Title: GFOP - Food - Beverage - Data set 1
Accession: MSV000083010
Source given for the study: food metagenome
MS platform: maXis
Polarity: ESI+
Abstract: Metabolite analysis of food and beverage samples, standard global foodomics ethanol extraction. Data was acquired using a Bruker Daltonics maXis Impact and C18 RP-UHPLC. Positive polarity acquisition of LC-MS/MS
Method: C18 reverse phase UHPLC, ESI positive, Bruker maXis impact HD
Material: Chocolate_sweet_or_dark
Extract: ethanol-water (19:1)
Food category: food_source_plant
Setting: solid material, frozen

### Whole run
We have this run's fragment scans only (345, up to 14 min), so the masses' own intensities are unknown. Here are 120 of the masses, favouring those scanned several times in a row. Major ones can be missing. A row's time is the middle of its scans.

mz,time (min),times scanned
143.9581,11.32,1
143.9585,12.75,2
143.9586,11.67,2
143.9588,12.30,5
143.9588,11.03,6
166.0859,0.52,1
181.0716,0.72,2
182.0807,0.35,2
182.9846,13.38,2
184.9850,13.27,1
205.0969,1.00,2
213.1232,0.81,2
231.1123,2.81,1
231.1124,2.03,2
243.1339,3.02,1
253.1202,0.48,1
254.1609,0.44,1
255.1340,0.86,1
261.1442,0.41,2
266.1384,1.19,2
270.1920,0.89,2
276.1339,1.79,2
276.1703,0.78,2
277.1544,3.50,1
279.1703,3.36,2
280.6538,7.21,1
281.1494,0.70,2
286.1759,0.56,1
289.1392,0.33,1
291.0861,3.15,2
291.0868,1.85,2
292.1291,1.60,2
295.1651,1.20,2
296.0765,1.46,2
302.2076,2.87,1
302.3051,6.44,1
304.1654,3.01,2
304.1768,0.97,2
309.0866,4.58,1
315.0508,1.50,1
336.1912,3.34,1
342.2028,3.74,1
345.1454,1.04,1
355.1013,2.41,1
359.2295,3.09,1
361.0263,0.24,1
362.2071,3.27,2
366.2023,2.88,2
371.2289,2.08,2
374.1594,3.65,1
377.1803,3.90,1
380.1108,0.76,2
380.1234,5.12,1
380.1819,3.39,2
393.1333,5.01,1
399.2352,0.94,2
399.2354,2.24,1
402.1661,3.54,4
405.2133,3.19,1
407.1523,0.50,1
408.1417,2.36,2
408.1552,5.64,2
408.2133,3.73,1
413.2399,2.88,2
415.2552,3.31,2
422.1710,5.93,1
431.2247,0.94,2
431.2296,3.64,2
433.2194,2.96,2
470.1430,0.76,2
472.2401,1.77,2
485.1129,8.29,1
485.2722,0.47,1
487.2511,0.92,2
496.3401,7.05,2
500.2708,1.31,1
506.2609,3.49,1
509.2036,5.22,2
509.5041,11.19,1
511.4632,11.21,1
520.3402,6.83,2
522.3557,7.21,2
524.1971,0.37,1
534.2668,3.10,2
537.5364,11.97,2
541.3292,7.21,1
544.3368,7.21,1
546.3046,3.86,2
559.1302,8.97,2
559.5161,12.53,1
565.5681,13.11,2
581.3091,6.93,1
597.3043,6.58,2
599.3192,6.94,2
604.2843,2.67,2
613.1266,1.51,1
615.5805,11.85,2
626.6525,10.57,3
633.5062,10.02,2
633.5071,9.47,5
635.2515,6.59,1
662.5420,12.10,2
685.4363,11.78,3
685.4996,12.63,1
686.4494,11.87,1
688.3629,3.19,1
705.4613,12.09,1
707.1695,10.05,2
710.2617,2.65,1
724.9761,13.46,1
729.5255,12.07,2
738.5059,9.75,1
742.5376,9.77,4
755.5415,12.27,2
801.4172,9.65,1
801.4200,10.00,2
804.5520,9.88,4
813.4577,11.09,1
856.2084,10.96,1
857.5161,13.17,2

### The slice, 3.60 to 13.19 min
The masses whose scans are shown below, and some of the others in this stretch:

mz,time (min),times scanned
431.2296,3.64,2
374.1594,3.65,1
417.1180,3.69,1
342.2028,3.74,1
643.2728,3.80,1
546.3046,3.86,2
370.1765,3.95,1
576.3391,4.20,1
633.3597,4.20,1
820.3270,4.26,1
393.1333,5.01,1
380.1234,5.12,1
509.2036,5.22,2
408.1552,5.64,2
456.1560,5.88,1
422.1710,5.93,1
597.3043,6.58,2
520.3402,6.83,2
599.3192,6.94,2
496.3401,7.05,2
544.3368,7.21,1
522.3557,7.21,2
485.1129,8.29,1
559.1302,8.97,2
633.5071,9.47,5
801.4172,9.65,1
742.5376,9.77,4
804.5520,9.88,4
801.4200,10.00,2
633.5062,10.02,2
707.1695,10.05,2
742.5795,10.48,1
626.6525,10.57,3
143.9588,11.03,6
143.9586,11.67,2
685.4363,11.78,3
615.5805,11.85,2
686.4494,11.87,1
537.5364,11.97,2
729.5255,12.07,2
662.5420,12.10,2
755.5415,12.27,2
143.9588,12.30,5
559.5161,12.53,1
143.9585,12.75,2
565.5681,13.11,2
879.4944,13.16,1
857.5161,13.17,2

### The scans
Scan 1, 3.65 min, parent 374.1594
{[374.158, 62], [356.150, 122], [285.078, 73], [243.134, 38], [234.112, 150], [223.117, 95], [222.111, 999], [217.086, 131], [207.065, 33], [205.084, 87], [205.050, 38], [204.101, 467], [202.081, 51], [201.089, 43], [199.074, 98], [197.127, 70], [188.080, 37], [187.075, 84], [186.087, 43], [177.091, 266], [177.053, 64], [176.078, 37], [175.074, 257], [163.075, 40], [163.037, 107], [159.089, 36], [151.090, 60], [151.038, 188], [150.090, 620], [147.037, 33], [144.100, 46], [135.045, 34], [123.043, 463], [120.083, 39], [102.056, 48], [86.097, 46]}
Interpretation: Ion C20H24NO6+, likely [M+H]+ of C20H23NO6; structure open. Likely class: Flavonoids.
Peaks:
374.158 C20H24NO6+ (precursor)
356.150 C20H22NO5+ loss of H2O
234.112 C13H16NO3+
222.111 C12H16NO3+
217.086 C13H13O3+
205.084 C12H13O3+
204.101 C12H14NO2+
201.089 C13H13O2+
199.074 C13H11O2+
187.075 C12H11O2+
177.091 C11H13O2+
177.053 C10H9O3+
175.074 C11H11O2+
163.075 C10H11O2+
151.038 C8H7O3+
150.090 C9H12NO+
123.043 C7H7O2+
Structure candidates for C20H23NO6 [M+H]+, most likely first:
Oc1ccc(C2Oc3cc(O)c(C4CCCCN4)c(O)c3CC2O)cc1O (in silico): 0.08
Oc1ccc(C2Oc3c(c(O)cc(O)c3C3CCCCN3)CC2O)cc1O (in silico): 0.04
other: 0.88

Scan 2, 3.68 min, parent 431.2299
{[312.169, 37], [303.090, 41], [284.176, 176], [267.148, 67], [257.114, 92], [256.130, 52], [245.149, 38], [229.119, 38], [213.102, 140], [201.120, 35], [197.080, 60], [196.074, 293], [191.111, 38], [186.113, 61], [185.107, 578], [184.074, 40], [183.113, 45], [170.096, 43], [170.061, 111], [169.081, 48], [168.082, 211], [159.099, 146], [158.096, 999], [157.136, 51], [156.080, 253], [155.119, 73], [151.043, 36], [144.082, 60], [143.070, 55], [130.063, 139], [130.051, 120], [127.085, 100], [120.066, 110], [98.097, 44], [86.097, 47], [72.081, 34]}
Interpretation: Ion C22H31N4O5+, likely [M+H]+ of C22H30N4O5; structure open.
Peaks:
267.148 C17H19N2O+
257.114 C11H17N2O5+
213.102 C13H13N2O+
196.074 C13H10NO+
185.107 C12H13N2+
183.113 C9H15N2O2+
170.096 C12H12N+
170.061 C11H8NO+
169.081 C4H13N2O5+
158.096 C11H12N+
156.080 C11H10N+
143.070 C7H11O3+
120.066 C4H10NO3+
98.097 C6H12N+
86.097 C5H12N+
Structure candidates for C22H30N4O5 [M+H]+, most likely first:
CC1NC(C(=O)NC(C(=O)NC(C(=O)O)C(C)O)C(C)C)Cc2c1[nH]c1ccccc21 (in silico): 0.22
other: 0.78

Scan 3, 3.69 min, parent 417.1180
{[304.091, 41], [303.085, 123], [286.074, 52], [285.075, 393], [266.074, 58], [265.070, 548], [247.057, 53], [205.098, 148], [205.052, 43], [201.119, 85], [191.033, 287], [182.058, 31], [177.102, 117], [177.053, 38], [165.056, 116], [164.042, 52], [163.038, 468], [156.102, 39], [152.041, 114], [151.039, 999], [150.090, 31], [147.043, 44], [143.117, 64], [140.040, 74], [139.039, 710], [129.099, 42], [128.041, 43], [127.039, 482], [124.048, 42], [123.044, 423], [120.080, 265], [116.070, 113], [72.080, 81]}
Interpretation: Candidate ion formulas, none certain: C20H19F2N4O2S+ 0.83. Top candidate: [M+H]+ of C20H18F2N4O2S. Under C20H19F2N4O2S+: fragment formulas: 205.098 C11H13N2O2+, 191.033 C8H9F2OS+, 165.056 C7H6FN4+, 163.038 C7H9F2S+, 151.039 C6H9F2S+, 147.043 C9H7O2+, 139.039 C5H9F2S+, 127.039 C4H9F2S+, 123.044 C7H7O2+, 120.080 C8H10N+, 116.070 C5H10NO2+, 72.080 C4H10N+.

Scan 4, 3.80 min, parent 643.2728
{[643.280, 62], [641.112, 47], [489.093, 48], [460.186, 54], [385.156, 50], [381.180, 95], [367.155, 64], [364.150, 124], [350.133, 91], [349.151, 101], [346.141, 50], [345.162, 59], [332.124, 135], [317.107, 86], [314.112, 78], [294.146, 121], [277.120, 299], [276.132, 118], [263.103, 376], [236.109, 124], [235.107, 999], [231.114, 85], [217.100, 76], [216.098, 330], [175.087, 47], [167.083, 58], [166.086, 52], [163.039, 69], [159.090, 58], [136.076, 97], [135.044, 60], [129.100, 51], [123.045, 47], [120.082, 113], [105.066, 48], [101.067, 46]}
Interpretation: Ion C30H39N6O10+, likely [M+H]+ of C30H38N6O10; structure open.
Peaks:
460.186 C26H26N3O5+
381.180 C22H25N2O4+
364.150 C17H22N3O6+
350.133 C16H20N3O6+
349.151 C16H21N4O5+
332.124 C16H18N3O5+
314.112 C16H16N3O4+
277.120 C15H13N6+
235.107 C12H15N2O3+
216.098 C8H14N3O4+
175.087 C10H11N2O+
166.086 C9H12NO2+
163.039 C9H7O3+
136.076 C8H10NO+
135.044 C8H7O2+
123.045 C7H7O2+
105.066 C3H9N2O2+
Structure candidates for C30H38N6O10 [M+H]+, most likely first:
NC(=O)CCC(NC(=O)C(CO)NC(=O)C(Cc1ccccc1)NC(=O)C(N)CC(=O)O)C(=O)NC(Cc1ccccc1)C(=O)O (in silico): 0.14
other: 0.86

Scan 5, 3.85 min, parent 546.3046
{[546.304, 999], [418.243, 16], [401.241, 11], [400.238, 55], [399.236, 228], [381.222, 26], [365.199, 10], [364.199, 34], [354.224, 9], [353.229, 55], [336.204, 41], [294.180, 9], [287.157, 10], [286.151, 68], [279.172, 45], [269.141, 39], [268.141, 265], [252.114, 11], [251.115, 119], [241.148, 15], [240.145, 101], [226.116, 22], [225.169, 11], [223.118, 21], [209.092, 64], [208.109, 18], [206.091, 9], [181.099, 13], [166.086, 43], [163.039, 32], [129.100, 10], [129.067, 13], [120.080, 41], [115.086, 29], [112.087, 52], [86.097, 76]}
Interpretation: Ion C26H40N7O6+, likely [M+H]+ of C26H39N7O6; structure open. Likely class: Polypeptides.
Peaks:
546.304 C26H40N7O6+ (precursor)
418.243 C21H32N5O4+
381.222 C17H29N6O4+
353.229 C16H29N6O3+
286.151 C11H20N5O4+
269.141 C17H19NO2+•
209.092 C10H13N2O3+
166.086 C9H12NO2+
163.039 C9H7O3+
120.080 C8H10N+
115.086 C5H11N2O+
112.087 C5H10N3+
86.097 C5H12N+
Structure candidates for C26H39N7O6 [M+H]+, most likely first:
CC(C)CC(NC(=O)C(CCCNC(=N)N)NC(=O)C1CCC(=O)N1)C(=O)NC(Cc1ccccc1)C(=O)O (in silico): 0.09
CCC(C)C(NC(=O)C(CCCNC(=N)N)NC(=O)C1CCC(=O)N1)C(=O)NC(Cc1ccccc1)C(=O)O (in silico): 0.08
other: 0.83

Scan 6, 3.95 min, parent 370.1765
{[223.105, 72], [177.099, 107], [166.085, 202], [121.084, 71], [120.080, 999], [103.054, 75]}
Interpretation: Likely Phe-Gly-Phe, NC(Cc1ccccc1)C(=O)NCC(=O)NC(Cc1ccccc1)C(=O)O or a close isomer (C20H23N3O4, [M+H]+).
Peaks:
166.085 C9H12NO2+
120.080 C8H10N+
103.054 C8H7+

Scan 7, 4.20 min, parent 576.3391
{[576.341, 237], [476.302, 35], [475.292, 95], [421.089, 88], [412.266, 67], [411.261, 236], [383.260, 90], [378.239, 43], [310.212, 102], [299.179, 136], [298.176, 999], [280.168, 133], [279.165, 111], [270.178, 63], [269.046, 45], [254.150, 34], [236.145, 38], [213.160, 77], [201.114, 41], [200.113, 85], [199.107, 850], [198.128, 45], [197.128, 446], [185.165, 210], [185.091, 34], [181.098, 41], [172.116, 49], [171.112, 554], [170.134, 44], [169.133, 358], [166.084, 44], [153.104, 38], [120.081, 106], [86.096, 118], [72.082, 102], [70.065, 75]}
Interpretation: Ion C29H46N5O7+, likely [M+H]+ of C29H45N5O7; structure open. Likely class: Polypeptides.
Peaks:
576.341 C29H46N5O7+ (precursor)
475.292 C25H39N4O5+
310.212 C16H28N3O3+
298.176 C14H24N3O4+
280.168 C19H22NO+
279.165 C10H23N4O5+
270.178 C8H24N5O5+
213.160 C11H21N2O2+
199.107 C9H15N2O3+
197.128 C10H17N2O2+
185.165 C10H21N2O+
171.112 C8H15N2O2+
169.133 C9H17N2O+
120.081 C8H10N+
86.096 C5H12N+
70.065 C4H8N+
Structure candidates for C29H45N5O7 [M+H]+, most likely first:
CCC(C)C(NC(=O)C(NC(=O)C1CCCN1C(=O)C(N)C(C)O)C(C)C)C(=O)NC(Cc1ccccc1)C(=O)O (in silico): 0.10
CC(C)CC(NC(=O)C(NC(=O)C1CCCN1C(=O)C(N)C(C)O)C(C)C)C(=O)NC(Cc1ccccc1)C(=O)O (in silico): 0.06
other: 0.84

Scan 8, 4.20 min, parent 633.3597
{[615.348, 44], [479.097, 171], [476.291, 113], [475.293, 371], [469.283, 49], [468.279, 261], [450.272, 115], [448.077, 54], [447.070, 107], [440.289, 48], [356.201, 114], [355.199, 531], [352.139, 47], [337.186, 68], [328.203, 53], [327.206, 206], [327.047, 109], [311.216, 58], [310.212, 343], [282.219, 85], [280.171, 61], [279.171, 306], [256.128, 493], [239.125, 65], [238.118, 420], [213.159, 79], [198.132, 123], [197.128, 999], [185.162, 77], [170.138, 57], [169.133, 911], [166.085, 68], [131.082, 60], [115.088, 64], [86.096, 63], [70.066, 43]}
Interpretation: Fragments with one fitting formula: 169.133 C9H17N2O+, 86.096 C5H12N+.

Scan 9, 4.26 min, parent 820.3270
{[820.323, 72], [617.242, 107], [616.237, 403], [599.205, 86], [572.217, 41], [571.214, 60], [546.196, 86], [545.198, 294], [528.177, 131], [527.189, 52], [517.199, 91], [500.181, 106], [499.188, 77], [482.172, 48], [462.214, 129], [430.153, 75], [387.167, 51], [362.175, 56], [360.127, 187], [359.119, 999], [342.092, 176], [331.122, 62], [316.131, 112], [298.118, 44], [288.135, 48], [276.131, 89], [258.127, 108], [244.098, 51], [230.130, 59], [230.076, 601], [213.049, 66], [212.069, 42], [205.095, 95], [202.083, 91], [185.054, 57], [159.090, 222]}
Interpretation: Tentative composition C42H50N3O14+. Another ion of the same compound would help confirm this.
Peaks:
820.323 C42H50N3O14+ (precursor)
599.205 C26H35N2O14+
546.196 C27H32NO11+
528.177 C29H26N3O7+
500.181 C28H26N3O6+
360.127 C15H22NO9+
316.131 C21H18NO2+
298.118 C16H16N3O3+
258.127 C19H16N+
244.098 C14H14NO3+
230.076 C8H12N3O5+
213.049 C8H9N2O5+
205.095 C11H13N2O2+
202.083 C7H12N3O4+
185.054 C7H9N2O4+
159.090 C10H11N2+

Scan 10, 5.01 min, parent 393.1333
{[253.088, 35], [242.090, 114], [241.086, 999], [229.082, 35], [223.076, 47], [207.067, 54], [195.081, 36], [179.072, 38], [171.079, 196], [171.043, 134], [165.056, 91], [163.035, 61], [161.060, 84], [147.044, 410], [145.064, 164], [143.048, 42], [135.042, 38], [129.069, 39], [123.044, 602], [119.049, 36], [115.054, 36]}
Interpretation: Ion C23H21O6+, likely [M+H]+ of C23H20O6; structure open.
Peaks:
241.086 C15H13O3+
223.076 C15H11O2+
171.043 C11H7O2+
161.060 C10H9O2+
147.044 C9H7O2+
145.064 C10H9O+
143.048 C10H7O+
123.044 C7H7O2+
Structure candidates for C23H20O6 [M+H]+, most likely first:
Oc1ccc(C2Oc3c(C=Cc4ccccc4)c(O)cc(O)c3CC2O)cc1O (in silico): 0.17
other: 0.83

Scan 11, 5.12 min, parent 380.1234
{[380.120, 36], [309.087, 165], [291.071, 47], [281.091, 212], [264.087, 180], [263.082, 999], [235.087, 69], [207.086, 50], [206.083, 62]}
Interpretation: Ion C20H18N3O5+, likely [M+H]+ of C20H17N3O5; structure open.
Peaks:
380.120 C20H18N3O5+ (precursor)
309.087 C17H13N2O4+ loss of C3H5NO
281.091 C16H13N2O3+ loss of C4H5NO2
263.082 C16H11N2O2+
235.087 C15H11N2O+
Structure candidates for C20H17N3O5 [M+H]+, most likely first:
CC(NC(=O)c1cc2c([nH]c3ccccc32)c(-c2ccc(CO)o2)n1)C(=O)O (in silico): 0.20
other: 0.80

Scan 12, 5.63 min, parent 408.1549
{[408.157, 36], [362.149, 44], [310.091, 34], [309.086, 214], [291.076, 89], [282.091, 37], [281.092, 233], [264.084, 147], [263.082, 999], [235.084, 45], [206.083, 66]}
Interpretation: Ion C22H22N3O5+, likely [M+H]+ of C22H21N3O5; structure open.
Peaks:
408.157 C22H22N3O5+ (precursor)
362.149 C21H20N3O3+ loss of CH2O2
309.086 C17H13N2O4+ loss of C5H9NO
291.076 C17H11N2O3+
281.092 C16H13N2O3+
263.082 C16H11N2O2+
Structure candidates for C22H21N3O5 [M+H]+, most likely first:
CC(C)C(NC(=O)c1cc2c([nH]c3ccccc32)c(-c2ccc(CO)o2)n1)C(=O)O (in silico): 0.23
other: 0.77

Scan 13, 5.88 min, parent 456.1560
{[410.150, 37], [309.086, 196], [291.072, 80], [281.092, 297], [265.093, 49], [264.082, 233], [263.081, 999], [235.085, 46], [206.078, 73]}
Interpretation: Ion C26H22N3O5+, likely [M+H]+ of C26H21N3O5; structure open.
Peaks:
309.086 C17H13N2O4+
281.092 C16H13N2O3+
263.081 C16H11N2O2+
235.085 C15H11N2O+
206.078 C6H12N3O5+
Structure candidates for C26H21N3O5 [M+H]+, most likely first:
O=C(NC(Cc1ccccc1)C(=O)O)c1cc2c([nH]c3ccccc32)c(-c2ccc(CO)o2)n1 (in silico): 0.21
other: 0.79

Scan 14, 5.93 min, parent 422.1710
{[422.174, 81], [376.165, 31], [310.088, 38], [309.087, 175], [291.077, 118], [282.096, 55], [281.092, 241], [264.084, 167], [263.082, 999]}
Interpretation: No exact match. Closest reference: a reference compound, CC(C)CC(NC(=O)c1cc(-c2ccccn2)nc2ccccc12)C(=O)O ([M+H]+ 364.1656), shifted by +58.0055 (+C2H2O2). Ion C23H24N3O5+, neutral C23H23N3O5. The scaffold is a hypothesis.
Peaks:
422.174 C23H24N3O5+ (precursor)
376.165 C22H22N3O3+ loss of CH2O2
309.087 C17H13N2O4+
291.077 C17H11N2O3+
281.092 C16H13N2O3+
263.082 C16H11N2O2+

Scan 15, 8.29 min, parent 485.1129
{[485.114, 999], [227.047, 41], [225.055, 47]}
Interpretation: The ion is C23H21F3N2NaO3S+. Another ion of the same compound would help confirm this.

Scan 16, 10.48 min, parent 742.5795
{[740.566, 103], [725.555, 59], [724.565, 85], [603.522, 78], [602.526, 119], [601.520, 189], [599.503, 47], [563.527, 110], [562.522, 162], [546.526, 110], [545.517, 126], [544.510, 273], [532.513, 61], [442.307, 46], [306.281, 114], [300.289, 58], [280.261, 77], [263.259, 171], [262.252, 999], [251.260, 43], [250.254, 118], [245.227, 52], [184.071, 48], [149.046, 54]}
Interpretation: Ion C42H80NO9+, likely [M+H]+ of C42H79NO9; structure open. Likely class: Sphingolipids.
Peaks:
725.555 C42H77O9+ loss of NH3
602.526 C39H70O4+•
601.520 C39H69O4+
599.503 C39H67O4+
546.526 C36H68NO2+
544.510 C36H66NO2+
300.289 C18H38NO2+
280.261 C18H34NO+
262.252 C18H32N+
245.227 C18H29+

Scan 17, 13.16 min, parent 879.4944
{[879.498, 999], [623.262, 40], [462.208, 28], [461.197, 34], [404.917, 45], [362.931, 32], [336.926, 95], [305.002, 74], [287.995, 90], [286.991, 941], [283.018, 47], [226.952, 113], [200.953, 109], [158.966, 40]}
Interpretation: Probably PI 36:5, C45H77O13P, as [M+Na]+. This scan alone may not settle the call.
Peaks:
879.498 C45H77NaO13P+ (precursor)
305.002 C8H11NaO9P+
286.991 C8H9NaO8P+
283.018 C6H13NaO9P+

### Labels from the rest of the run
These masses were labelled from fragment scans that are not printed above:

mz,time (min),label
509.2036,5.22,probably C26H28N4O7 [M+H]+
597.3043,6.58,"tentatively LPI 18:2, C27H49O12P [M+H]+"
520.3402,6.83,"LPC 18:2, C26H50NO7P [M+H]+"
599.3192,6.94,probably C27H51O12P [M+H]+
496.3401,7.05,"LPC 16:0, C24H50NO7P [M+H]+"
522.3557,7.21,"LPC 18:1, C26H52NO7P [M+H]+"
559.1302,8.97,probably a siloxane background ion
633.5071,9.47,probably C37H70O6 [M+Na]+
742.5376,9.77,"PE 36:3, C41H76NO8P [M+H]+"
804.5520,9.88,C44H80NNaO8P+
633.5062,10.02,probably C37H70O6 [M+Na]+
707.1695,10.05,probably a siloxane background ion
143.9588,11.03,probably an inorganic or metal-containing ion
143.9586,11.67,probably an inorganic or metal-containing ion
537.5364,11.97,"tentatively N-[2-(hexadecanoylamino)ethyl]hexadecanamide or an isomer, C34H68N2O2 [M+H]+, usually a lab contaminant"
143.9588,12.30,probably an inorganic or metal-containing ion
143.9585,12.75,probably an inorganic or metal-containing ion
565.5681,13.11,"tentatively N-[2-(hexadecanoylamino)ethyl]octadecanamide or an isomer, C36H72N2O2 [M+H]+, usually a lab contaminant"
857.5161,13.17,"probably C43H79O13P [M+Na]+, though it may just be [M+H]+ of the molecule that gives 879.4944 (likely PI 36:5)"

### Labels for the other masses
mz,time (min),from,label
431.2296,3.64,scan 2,probably C22H30N4O5 [M+H]+
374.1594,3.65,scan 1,probably C20H23NO6 [M+H]+
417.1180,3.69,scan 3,not assigned
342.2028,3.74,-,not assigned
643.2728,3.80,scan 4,probably C30H38N6O10 [M+H]+
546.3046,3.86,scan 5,probably C26H39N7O6 [M+H]+
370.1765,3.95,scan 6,"likely Phe-Gly-Phe or an isomer, C20H23N3O4 [M+H]+"
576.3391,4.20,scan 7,probably C29H45N5O7 [M+H]+
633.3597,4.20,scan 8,not assigned
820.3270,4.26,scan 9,tentatively C42H50N3O14+
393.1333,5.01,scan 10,probably C23H20O6 [M+H]+
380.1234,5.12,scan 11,probably C20H17N3O5 [M+H]+
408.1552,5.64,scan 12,probably C22H21N3O5 [M+H]+
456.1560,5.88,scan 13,probably C26H21N3O5 [M+H]+
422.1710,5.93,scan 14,probably C23H23N3O5 [M+H]+
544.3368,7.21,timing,probably [M+Na]+ of the molecule that gives 522.3557 (LPC 18:1)
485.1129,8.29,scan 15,probably C23H21F3N2NaO3S+
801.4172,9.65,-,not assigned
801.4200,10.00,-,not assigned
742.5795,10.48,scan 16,probably C42H79NO9 [M+H]+
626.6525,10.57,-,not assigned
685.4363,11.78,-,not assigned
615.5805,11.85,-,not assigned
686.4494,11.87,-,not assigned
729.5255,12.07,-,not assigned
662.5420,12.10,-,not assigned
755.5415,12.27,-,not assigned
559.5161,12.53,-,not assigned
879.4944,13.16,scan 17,"likely PI 36:5, C45H77O13P [M+Na]+"

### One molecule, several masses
- At 7.21 min, 2 masses probably come from one molecule, LPC 18:1 (C26H52NO7P): 522.3557 [M+H]+ and 544.3368 [M+Na]+.